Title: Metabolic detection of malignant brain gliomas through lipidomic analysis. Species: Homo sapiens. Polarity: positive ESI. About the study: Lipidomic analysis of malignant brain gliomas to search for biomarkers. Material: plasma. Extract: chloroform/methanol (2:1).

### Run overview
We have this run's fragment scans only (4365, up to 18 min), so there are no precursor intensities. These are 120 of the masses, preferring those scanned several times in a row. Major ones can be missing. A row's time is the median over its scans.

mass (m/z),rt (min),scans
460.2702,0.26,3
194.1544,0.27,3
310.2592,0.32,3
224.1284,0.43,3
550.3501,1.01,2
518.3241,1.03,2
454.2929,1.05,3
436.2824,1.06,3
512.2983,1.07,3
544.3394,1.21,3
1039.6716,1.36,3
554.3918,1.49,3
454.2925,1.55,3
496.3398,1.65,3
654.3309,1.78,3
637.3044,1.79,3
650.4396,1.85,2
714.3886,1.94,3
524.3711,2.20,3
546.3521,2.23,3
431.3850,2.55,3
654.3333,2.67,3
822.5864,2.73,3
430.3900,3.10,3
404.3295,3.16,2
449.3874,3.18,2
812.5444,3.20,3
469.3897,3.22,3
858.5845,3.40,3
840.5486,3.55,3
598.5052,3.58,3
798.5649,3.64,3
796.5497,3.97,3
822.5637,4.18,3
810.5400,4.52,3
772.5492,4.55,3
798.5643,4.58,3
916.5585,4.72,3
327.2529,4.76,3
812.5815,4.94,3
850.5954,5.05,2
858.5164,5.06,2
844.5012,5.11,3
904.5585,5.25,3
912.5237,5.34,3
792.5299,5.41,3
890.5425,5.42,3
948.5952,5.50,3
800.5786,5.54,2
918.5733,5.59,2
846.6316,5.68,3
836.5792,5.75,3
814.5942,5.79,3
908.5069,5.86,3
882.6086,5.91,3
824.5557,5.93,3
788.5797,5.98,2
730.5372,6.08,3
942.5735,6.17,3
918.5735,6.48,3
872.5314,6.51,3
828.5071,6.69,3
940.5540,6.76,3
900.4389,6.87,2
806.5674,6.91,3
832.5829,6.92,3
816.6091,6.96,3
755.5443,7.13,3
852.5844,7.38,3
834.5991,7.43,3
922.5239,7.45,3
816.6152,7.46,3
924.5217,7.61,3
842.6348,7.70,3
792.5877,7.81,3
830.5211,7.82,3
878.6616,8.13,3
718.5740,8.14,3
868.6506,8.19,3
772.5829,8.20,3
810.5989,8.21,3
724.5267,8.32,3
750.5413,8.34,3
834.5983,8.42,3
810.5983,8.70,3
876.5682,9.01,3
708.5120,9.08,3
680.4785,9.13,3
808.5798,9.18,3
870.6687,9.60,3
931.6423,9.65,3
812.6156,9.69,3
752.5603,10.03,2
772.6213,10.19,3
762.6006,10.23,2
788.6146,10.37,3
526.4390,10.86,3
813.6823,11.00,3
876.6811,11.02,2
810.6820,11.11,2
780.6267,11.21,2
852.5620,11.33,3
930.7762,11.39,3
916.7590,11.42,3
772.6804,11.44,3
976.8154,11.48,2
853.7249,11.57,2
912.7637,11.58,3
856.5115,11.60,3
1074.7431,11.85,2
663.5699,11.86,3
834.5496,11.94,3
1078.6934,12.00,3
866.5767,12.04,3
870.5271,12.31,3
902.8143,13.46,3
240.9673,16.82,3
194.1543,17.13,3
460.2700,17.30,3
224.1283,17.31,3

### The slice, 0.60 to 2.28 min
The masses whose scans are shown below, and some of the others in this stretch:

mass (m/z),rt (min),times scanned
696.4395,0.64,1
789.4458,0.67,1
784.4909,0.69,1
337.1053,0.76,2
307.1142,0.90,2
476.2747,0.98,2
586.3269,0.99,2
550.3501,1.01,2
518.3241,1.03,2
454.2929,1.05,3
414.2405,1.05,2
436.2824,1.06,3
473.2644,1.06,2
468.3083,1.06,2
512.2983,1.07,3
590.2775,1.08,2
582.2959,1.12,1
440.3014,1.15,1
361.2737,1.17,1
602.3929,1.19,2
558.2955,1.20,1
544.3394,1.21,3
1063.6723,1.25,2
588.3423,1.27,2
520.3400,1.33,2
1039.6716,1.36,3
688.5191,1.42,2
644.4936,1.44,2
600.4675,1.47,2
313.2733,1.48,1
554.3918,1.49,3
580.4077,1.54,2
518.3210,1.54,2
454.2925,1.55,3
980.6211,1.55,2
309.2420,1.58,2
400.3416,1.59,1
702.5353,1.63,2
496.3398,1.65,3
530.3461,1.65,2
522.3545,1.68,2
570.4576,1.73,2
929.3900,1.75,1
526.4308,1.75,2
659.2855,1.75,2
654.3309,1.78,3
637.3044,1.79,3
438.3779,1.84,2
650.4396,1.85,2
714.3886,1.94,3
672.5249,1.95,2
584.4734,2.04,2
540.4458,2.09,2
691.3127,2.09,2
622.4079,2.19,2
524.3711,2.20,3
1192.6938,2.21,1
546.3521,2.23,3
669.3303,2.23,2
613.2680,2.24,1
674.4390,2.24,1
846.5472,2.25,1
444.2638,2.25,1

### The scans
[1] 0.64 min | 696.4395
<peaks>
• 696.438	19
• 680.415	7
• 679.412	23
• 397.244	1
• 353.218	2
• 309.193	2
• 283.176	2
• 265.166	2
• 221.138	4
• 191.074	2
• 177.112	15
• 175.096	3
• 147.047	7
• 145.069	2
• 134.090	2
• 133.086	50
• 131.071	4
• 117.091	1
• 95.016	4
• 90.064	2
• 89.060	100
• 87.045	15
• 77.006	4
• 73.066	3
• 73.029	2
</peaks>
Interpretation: [M+NH4]+ of C30H62O16, probably HO-PEG15-OH, OCCOCCOCCOCCOCCOCCOCCOCCOCCOCCOCCOCCOCCOCCOCCO. (p = 0.86). Likely class: Organooxygen compounds.
Fragment ions:
  87.045 = C4H7O2+
  89.060 = C4H9O2+ from *CCOCCO
  133.086 = C6H13O3+ from *CCOCCOCCO
  177.112 = C8H17O4+ from *CCOCCOCCOCCO
  221.138 = C10H21O5+ from *CCOCCOCCOCCOCCO
  679.412 = C30H63O16+ (loss of NH3)
  696.438 = C30H66NO16+ precursor
Structure candidates for C30H62O16 [M+NH4]+, most likely first:
  HO-PEG15-OH, OCCOCCOCCOCCOCCOCCOCCOCCOCCOCCOCCOCCOCCOCCOCCO: 0.86
  something else: 0.14

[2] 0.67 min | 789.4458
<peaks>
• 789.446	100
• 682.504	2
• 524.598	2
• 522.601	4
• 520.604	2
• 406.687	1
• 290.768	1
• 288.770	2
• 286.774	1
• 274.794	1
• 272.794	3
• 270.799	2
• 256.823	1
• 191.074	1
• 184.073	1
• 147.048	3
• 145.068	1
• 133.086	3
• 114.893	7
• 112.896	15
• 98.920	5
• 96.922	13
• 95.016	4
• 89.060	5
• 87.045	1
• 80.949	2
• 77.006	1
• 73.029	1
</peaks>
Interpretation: Best ion formula, uncertain: C34H70NaO18+. Another ion of the same compound would help confirm this.

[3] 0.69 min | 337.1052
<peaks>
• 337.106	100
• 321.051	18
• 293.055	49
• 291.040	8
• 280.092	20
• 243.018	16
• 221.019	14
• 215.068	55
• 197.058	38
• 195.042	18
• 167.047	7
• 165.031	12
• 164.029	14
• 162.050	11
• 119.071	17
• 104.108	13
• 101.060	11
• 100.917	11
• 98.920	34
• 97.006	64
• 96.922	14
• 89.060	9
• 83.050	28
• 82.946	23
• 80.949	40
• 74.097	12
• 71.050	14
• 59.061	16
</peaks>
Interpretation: Best ion formula, uncertain: C15H22KO6+. Another ion of the same compound would help confirm this.

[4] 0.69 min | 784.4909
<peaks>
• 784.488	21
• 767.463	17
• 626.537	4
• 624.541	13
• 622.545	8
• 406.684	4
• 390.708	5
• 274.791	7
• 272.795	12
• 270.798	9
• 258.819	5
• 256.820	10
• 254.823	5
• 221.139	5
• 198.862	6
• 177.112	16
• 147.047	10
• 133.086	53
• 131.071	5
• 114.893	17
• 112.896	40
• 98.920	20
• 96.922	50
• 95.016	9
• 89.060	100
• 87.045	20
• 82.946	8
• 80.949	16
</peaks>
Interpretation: [M+NH4]+ of C34H70O18: HO-PEG17-OH, OCCOCCOCCOCCOCCOCCOCCOCCOCCOCCOCCOCCOCCOCCOCCOCCOCCO. (p = 1.00). Likely class: Organooxygen compounds.
Fragment ions:
  87.045 = C4H7O2+
  89.060 = C4H9O2+ from *CCOCCO
  131.071 = C6H11O3+
  133.086 = C6H13O3+ from *CCOCCOCCO
  177.112 = C8H17O4+ from *CCOCCOCCOCCO
  221.139 = C10H21O5+ from *CCOCCOCCOCCOCCO
  767.463 = C34H71O18+ (loss of NH3)
  784.488 = C34H74NO18+ precursor
Structure candidates for C34H70O18 [M+NH4]+, most likely first:
  HO-PEG17-OH, OCCOCCOCCOCCOCCOCCOCCOCCOCCOCCOCCOCCOCCOCCOCCOCCOCCO: 1.00
  something else: 0.00

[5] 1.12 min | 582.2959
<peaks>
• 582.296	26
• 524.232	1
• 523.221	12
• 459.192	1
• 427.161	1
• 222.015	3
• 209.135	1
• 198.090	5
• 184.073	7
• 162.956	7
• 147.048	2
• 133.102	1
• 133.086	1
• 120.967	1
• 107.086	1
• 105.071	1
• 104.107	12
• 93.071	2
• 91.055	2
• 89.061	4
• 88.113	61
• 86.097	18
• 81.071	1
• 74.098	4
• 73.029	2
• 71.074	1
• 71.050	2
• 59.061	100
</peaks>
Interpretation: Best ion formula, uncertain: C28H50KNO7P+. (p = 0.81). Likely class: Glycerophospholipids. This scan alone may not settle the call.
Fragment ions:
  86.097 = C5H12N+
  88.113 = C5H14N+
  104.107 = C5H14NO+
  162.956 = C2H5KO4P+
  523.221 = C25H41KO7P+ (loss of C3H9N)
  582.296 = C28H50KNO7P+ precursor

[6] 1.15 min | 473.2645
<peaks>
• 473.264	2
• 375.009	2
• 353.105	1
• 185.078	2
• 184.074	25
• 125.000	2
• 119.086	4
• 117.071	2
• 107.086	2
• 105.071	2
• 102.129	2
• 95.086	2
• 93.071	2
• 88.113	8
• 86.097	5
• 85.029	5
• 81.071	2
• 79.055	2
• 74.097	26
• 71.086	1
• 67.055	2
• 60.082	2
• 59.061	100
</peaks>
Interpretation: Composition C22H43NaO7P+; not identified further. Another ion of the same compound would help confirm this. Much of the strong signal is not assigned to this ion.

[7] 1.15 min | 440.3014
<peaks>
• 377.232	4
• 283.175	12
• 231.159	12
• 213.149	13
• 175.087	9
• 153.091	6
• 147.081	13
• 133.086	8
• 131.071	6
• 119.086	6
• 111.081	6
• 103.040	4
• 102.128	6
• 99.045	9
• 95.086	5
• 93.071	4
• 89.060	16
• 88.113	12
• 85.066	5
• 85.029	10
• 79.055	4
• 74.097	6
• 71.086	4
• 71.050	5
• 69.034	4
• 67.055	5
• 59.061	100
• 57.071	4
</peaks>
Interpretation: Fragments with one fitting formula: 119.086 C9H11+, 102.128 C6H16N+, 95.086 C7H11+, 89.060 C4H9O2+, 88.113 C5H14N+, 85.029 C4H5O2+, 74.097 C4H12N+, 71.050 C4H7O+, 59.061 C2H7N2+. Possible markers: 89.060 (polyethylene glycol unit).

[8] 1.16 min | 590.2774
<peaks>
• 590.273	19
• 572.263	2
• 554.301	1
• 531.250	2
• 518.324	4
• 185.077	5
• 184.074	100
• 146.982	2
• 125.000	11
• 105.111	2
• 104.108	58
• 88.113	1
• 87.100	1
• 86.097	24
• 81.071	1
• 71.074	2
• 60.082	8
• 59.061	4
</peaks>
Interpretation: Fragments with one fitting formula: 104.108 C5H14NO+, 86.097 C5H12N+, 60.082 C3H10N+. Possible markers: 104.108 (choline).

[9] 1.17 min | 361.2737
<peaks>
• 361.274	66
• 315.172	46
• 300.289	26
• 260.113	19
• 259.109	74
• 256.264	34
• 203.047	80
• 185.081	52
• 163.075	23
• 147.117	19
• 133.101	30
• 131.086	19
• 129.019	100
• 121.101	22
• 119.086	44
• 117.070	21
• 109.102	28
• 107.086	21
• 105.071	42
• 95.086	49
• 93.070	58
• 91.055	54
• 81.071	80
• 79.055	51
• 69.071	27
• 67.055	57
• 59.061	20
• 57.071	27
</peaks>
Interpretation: Composition C23H37O3+; not identified further. (p = 0.99).
Fragment ions:
  57.071 = C4H9+
  67.055 = C5H7+
  69.071 = C5H9+
  79.055 = C6H7+
  81.071 = C6H9+
  91.055 = C7H7+
  93.070 = C7H9+
  95.086 = C7H11+
  105.071 = C8H9+
  107.086 = C8H11+
  109.102 = C8H13+
  117.070 = C9H9+
  119.086 = C9H11+
  121.101 = C9H13+
  131.086 = C10H11+
  133.101 = C10H13+
  147.117 = C11H15+
  163.075 = C10H11O2+
  361.274 = C23H37O3+ precursor

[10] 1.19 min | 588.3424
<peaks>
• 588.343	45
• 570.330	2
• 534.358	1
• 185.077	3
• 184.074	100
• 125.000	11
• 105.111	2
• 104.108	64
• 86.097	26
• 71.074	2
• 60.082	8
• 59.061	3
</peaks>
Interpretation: Fragments with one fitting formula: 104.108 C5H14NO+, 86.097 C5H12N+, 60.082 C3H10N+. Possible markers: 104.108 (choline).

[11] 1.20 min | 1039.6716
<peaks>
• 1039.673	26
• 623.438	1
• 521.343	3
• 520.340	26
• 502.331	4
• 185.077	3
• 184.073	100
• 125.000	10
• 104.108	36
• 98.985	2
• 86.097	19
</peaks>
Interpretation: Best ion formula, uncertain: C52H101N2O14P2+. (p = 0.84). Likely class: Glycerophospholipids.
Fragment ions:
  86.097 = C5H12N+
  104.108 = C5H14NO+
  125.000 = C2H6O4P+
  1039.673 = C52H101N2O14P2+ precursor

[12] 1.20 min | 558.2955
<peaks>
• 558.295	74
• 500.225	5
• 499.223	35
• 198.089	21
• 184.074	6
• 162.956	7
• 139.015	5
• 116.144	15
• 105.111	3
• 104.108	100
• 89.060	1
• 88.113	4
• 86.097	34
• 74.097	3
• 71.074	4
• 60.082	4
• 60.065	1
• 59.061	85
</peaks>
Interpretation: Best ion formula, uncertain: C26H50KNO7P+. Another ion of the same compound would help confirm this. (p = 0.74).
Fragment ions:
  86.097 = C5H12N+
  104.108 = C5H14NO+
  116.144 = C7H18N+
  162.956 = C2H5KO4P+
  499.223 = C23H41KO7P+ (loss of C3H9N)
  558.295 = C26H50KNO7P+ precursor

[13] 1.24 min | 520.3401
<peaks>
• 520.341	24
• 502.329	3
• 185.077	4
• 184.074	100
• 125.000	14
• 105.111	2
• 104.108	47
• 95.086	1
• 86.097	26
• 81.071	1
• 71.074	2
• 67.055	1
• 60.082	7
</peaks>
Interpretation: Level 3: LPC 18:2 | C26H50NO7P | [M+H]+.
Fragment ions:
  60.082 = C3H10N+
  86.097 = C5H12N+
  104.108 = C5H14NO+
  125.000 = C2H6O4P+
  520.341 = C26H51NO7P+ precursor

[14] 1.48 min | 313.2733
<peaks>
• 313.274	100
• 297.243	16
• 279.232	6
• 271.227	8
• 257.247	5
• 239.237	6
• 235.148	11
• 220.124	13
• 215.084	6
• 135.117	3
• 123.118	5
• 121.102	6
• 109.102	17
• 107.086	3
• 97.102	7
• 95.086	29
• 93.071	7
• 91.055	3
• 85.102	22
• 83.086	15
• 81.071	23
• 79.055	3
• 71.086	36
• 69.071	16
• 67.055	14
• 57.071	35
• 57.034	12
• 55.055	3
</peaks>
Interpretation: Probably MG 16:0, C19H38O4, as [M+H-H2O]+. (p = 0.88).
Fragment ions:
  55.055 = C4H7+
  57.034 = C3H5O+
  57.071 = C4H9+
  67.055 = C5H7+
  69.071 = C5H9+
  71.086 = C5H11+
  79.055 = C6H7+
  81.071 = C6H9+
  83.086 = C6H11+
  85.102 = C6H13+
  91.055 = C7H7+
  93.071 = C7H9+
  95.086 = C7H11+
  97.102 = C7H13+
  107.086 = C8H11+
  109.102 = C8H13+
  121.102 = C9H13+
  123.118 = C9H15+
  135.117 = C10H15+
  239.237 = C16H31O+ (loss of C3H6O2)
  257.247 = C16H33O2+ (loss of C3H4O)
  271.227 = C16H31O3+ (loss of C3H6)
  279.232 = C18H31O2+
  297.243 = C18H33O3+ (loss of CH4)
  313.274 = C19H37O3+ precursor

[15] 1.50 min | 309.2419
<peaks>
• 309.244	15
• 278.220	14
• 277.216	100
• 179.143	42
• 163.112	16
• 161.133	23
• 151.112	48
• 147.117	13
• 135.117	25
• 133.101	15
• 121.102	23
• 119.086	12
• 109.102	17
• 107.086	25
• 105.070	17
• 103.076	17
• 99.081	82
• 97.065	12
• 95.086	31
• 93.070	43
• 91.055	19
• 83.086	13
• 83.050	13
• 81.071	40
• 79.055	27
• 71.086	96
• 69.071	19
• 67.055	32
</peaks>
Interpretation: Probably FA 18:3;O methyl ester, C19H32O3, as [M+H]+. (p = 0.73).
Fragment ions:
  67.055 = C5H7+
  69.071 = C5H9+
  71.086 = C5H11+
  79.055 = C6H7+
  81.071 = C6H9+
  83.050 = C5H7O+
  83.086 = C6H11+
  91.055 = C7H7+
  93.070 = C7H9+
  95.086 = C7H11+
  97.065 = C6H9O+
  99.081 = C6H11O+
  103.076 = C5H11O2+
  105.070 = C8H9+
  107.086 = C8H11+
  109.102 = C8H13+
  119.086 = C9H11+
  121.102 = C9H13+
  133.101 = C10H13+
  135.117 = C10H15+
  147.117 = C11H15+
  151.112 = C10H15O+
  161.133 = C12H17+
  163.112 = C11H15O+
  179.143 = C12H19O+
  277.216 = C18H29O2+ (loss of CH4O)
  309.244 = C19H33O3+ precursor

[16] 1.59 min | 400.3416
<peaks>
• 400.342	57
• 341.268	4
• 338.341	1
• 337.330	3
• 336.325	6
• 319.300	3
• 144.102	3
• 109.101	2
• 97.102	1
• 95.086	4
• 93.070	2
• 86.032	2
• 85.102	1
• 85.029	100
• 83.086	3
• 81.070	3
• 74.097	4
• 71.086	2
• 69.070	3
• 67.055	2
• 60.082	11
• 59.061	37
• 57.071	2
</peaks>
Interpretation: CAR 16:0, C23H45NO4, [M+H]+; acylcarnitine by its class-specific fragments.
Fragment ions:
  60.082 = C3H10N+
  74.097 = C4H12N+
  85.029 = C4H5O2+
  95.086 = C7H11+
  336.325 = C22H42NO+ (loss of CH2O2 + H2O)
  400.342 = C23H46NO4+ precursor

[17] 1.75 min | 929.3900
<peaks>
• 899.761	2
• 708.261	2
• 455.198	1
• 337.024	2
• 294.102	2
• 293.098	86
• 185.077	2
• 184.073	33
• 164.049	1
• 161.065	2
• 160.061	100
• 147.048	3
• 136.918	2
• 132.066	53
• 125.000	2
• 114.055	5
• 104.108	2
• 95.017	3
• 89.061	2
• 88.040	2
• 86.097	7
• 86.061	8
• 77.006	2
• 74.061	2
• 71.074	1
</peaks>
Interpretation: Fragments with one fitting formula: 132.066 C5H10NO3+, 86.097 C5H12N+, 86.061 C4H8NO+.

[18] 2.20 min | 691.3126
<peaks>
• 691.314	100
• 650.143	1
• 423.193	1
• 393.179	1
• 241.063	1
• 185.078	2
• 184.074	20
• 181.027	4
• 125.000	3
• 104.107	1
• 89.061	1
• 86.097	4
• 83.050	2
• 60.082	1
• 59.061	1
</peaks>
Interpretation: Fragments with one fitting formula: 104.107 C5H14NO+, 86.097 C5H12N+, 83.050 C5H7O+.

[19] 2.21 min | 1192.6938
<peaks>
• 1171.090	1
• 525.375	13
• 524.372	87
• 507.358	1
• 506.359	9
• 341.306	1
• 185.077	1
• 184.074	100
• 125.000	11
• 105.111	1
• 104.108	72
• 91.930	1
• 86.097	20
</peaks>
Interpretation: Fragments with one fitting formula: 104.108 C5H14NO+, 86.097 C5H12N+. Possible markers: 104.108 (choline).

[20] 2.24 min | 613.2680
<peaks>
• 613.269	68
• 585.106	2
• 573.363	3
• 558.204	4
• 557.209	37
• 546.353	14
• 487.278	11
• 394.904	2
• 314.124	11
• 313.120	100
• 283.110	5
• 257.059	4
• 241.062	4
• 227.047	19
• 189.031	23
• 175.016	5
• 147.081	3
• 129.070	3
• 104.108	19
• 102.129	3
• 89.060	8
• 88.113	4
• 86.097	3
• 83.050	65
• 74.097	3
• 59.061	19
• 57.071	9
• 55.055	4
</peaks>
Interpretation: Neutral losses: C4H8 to 557.209. Fragments with one fitting formula: 104.108 C5H14NO+, 89.060 C4H9O2+, 59.061 C2H7N2+, 57.071 C4H9+. Possible markers: 104.108 (choline).

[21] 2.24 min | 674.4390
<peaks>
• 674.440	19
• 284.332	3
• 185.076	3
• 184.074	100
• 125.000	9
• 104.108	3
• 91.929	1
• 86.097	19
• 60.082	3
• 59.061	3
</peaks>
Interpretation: Best ion formula, uncertain: C35H65NO9P+. (p = 0.90). Likely class: Glycerophospholipids.
Fragment ions:
  86.097 = C5H12N+
  125.000 = C2H6O4P+
  674.440 = C35H65NO9P+ precursor

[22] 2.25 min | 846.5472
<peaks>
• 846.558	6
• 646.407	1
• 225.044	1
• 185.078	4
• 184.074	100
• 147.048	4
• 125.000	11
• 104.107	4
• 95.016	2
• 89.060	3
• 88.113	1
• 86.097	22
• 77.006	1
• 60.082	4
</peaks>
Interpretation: Tentatively the lipid PC 36:4;O4 (C44H80NO12P, [M+H]+). (p = 0.51).
Fragment ions:
  86.097 = C5H12N+
  125.000 = C2H6O4P+
  846.558 = C44H81NO12P+ precursor

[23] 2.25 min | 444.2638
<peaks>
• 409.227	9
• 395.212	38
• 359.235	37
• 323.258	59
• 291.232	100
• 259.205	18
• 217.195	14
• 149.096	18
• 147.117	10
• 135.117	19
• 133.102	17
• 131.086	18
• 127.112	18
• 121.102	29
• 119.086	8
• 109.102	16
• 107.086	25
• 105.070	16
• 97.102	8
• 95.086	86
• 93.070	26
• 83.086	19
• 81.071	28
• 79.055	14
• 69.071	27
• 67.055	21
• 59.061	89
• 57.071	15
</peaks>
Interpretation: Fragments with one fitting formula: 147.117 C11H15+, 135.117 C10H15+, 133.102 C10H13+, 131.086 C10H11+, 121.102 C9H13+, 119.086 C9H11+, 109.102 C8H13+, 107.086 C8H11+, 105.070 C8H9+, 97.102 C7H13+, 95.086 C7H11+, 93.070 C7H9+, 83.086 C6H11+, 81.071 C6H9+, 79.055 C6H7+, 69.071 C5H9+, 67.055 C5H7+, 59.061 C2H7N2+, 57.071 C4H9+. Tentative formulas, best first: C28H34N3O2+ 0.29.

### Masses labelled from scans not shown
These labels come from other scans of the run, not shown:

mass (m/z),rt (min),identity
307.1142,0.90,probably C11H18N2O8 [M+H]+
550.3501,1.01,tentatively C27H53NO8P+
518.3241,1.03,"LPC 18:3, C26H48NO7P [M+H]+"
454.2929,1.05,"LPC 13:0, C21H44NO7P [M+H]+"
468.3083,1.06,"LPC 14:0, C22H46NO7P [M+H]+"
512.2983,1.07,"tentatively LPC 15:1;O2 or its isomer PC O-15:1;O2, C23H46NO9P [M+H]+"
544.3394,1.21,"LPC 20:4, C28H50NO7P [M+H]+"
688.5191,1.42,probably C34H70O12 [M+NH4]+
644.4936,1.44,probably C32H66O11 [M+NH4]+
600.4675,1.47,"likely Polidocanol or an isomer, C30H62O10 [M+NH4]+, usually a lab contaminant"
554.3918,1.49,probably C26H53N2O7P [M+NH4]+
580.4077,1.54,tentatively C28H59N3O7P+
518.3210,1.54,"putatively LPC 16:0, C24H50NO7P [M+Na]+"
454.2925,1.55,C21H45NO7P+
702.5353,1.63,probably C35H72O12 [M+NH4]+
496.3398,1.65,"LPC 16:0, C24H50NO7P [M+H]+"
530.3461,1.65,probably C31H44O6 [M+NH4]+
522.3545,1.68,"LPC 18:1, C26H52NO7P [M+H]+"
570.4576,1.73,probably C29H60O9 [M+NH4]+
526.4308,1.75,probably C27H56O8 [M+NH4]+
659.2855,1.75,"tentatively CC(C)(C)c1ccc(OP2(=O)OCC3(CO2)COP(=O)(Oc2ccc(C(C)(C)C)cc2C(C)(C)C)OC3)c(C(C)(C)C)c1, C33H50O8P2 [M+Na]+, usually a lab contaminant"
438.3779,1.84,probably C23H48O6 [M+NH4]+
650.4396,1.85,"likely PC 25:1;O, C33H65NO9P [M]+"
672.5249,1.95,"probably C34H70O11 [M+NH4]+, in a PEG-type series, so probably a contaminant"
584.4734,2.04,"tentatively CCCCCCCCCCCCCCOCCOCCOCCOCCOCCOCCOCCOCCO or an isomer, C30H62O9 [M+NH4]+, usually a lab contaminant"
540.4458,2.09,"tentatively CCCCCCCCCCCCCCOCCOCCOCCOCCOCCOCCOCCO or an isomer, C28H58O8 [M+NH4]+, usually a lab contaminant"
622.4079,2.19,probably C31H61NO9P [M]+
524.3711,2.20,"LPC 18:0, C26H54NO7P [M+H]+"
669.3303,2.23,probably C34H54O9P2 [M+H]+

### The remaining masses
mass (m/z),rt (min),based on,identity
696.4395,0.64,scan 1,"likely HO-PEG15-OH, C30H62O16 [M+NH4]+, usually a lab contaminant"
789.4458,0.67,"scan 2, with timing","probably [M+Na]+ of the molecule that gives 784.4909 (HO-PEG17-OH), usually a lab contaminant"
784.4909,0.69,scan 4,"HO-PEG17-OH, C34H70O18 [M+NH4]+, usually a lab contaminant"
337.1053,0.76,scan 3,tentatively C15H22KO6+
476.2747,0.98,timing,probably [M+Na]+ of the molecule that gives 454.2929 (LPC 13:0)
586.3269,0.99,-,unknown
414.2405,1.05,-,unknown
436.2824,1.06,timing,probably [M+H-H2O]+ of the molecule that gives 454.2929 (LPC 13:0)
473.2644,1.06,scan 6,probably C22H43NaO7P+ (the spectrum may be mixed)
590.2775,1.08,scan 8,unknown
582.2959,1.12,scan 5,tentatively C28H50KNO7P+
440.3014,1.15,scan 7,unknown
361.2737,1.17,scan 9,C23H37O3+
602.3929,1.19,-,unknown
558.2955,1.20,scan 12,tentatively C26H50KNO7P+
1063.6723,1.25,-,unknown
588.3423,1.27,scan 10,unknown
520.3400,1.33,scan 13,"LPC 18:2, C26H50NO7P [M+H]+"
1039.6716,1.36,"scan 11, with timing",probably [2M+H]+ of the molecule that gives 520.3400 (LPC 18:2)
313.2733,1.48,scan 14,"likely MG 16:0, C19H38O4 [M+H-H2O]+"
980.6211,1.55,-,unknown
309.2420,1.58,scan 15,"likely FA 18:3;O methyl ester, C19H32O3 [M+H]+"
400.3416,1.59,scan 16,"CAR 16:0, C23H45NO4 [M+H]+"
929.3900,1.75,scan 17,unknown
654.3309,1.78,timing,"probably [M+NH4]+ of the molecule that gives 659.2855 (C33H50O8P2), usually a lab contaminant"
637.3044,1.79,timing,"probably [M+H]+ of the molecule that gives 659.2855 (C33H50O8P2), usually a lab contaminant"
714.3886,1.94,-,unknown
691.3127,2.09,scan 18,unknown
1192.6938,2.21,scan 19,unknown
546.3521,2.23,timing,probably [M+Na]+ of the molecule that gives 524.3711 (LPC 18:0)
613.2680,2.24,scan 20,unknown
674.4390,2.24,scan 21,tentatively C35H65NO9P+
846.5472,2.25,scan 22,"tentatively PC 36:4;O4, C44H80NO12P [M+H]+"
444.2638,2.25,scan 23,unknown

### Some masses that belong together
- At 0.69 min, 2 masses probably come from one molecule, HO-PEG17-OH (C34H70O18), usually a lab contaminant: 784.4909 [M+NH4]+ and 789.4458 [M+Na]+.
- At 1.05 min, 3 masses probably come from one molecule, LPC 13:0 (C21H44NO7P): 454.2929 [M+H]+, 476.2747 [M+Na]+ and 436.2824 [M+H-H2O]+.
- At 1.33 min, 2 masses probably come from one molecule, LPC 18:2 (C26H50NO7P): 520.3400 [M+H]+ and 1039.6716 [2M+H]+.
- At 1.75 min, 3 masses probably come from one molecule, tentatively CC(C)(C)c1ccc(OP2(=O)OCC3(CO2)COP(=O)(Oc2ccc(C(C)(C)C)cc2C(C)(C)C)OC3)c(C(C)(C)C)c1 (C33H50O8P2), usually a lab contaminant: 659.2855 [M+Na]+, 637.3044 [M+H]+ and 654.3309 [M+NH4]+.
- At 2.20 min, 2 masses probably come from one molecule, LPC 18:0 (C26H54NO7P): 524.3711 [M+H]+ and 546.3521 [M+Na]+.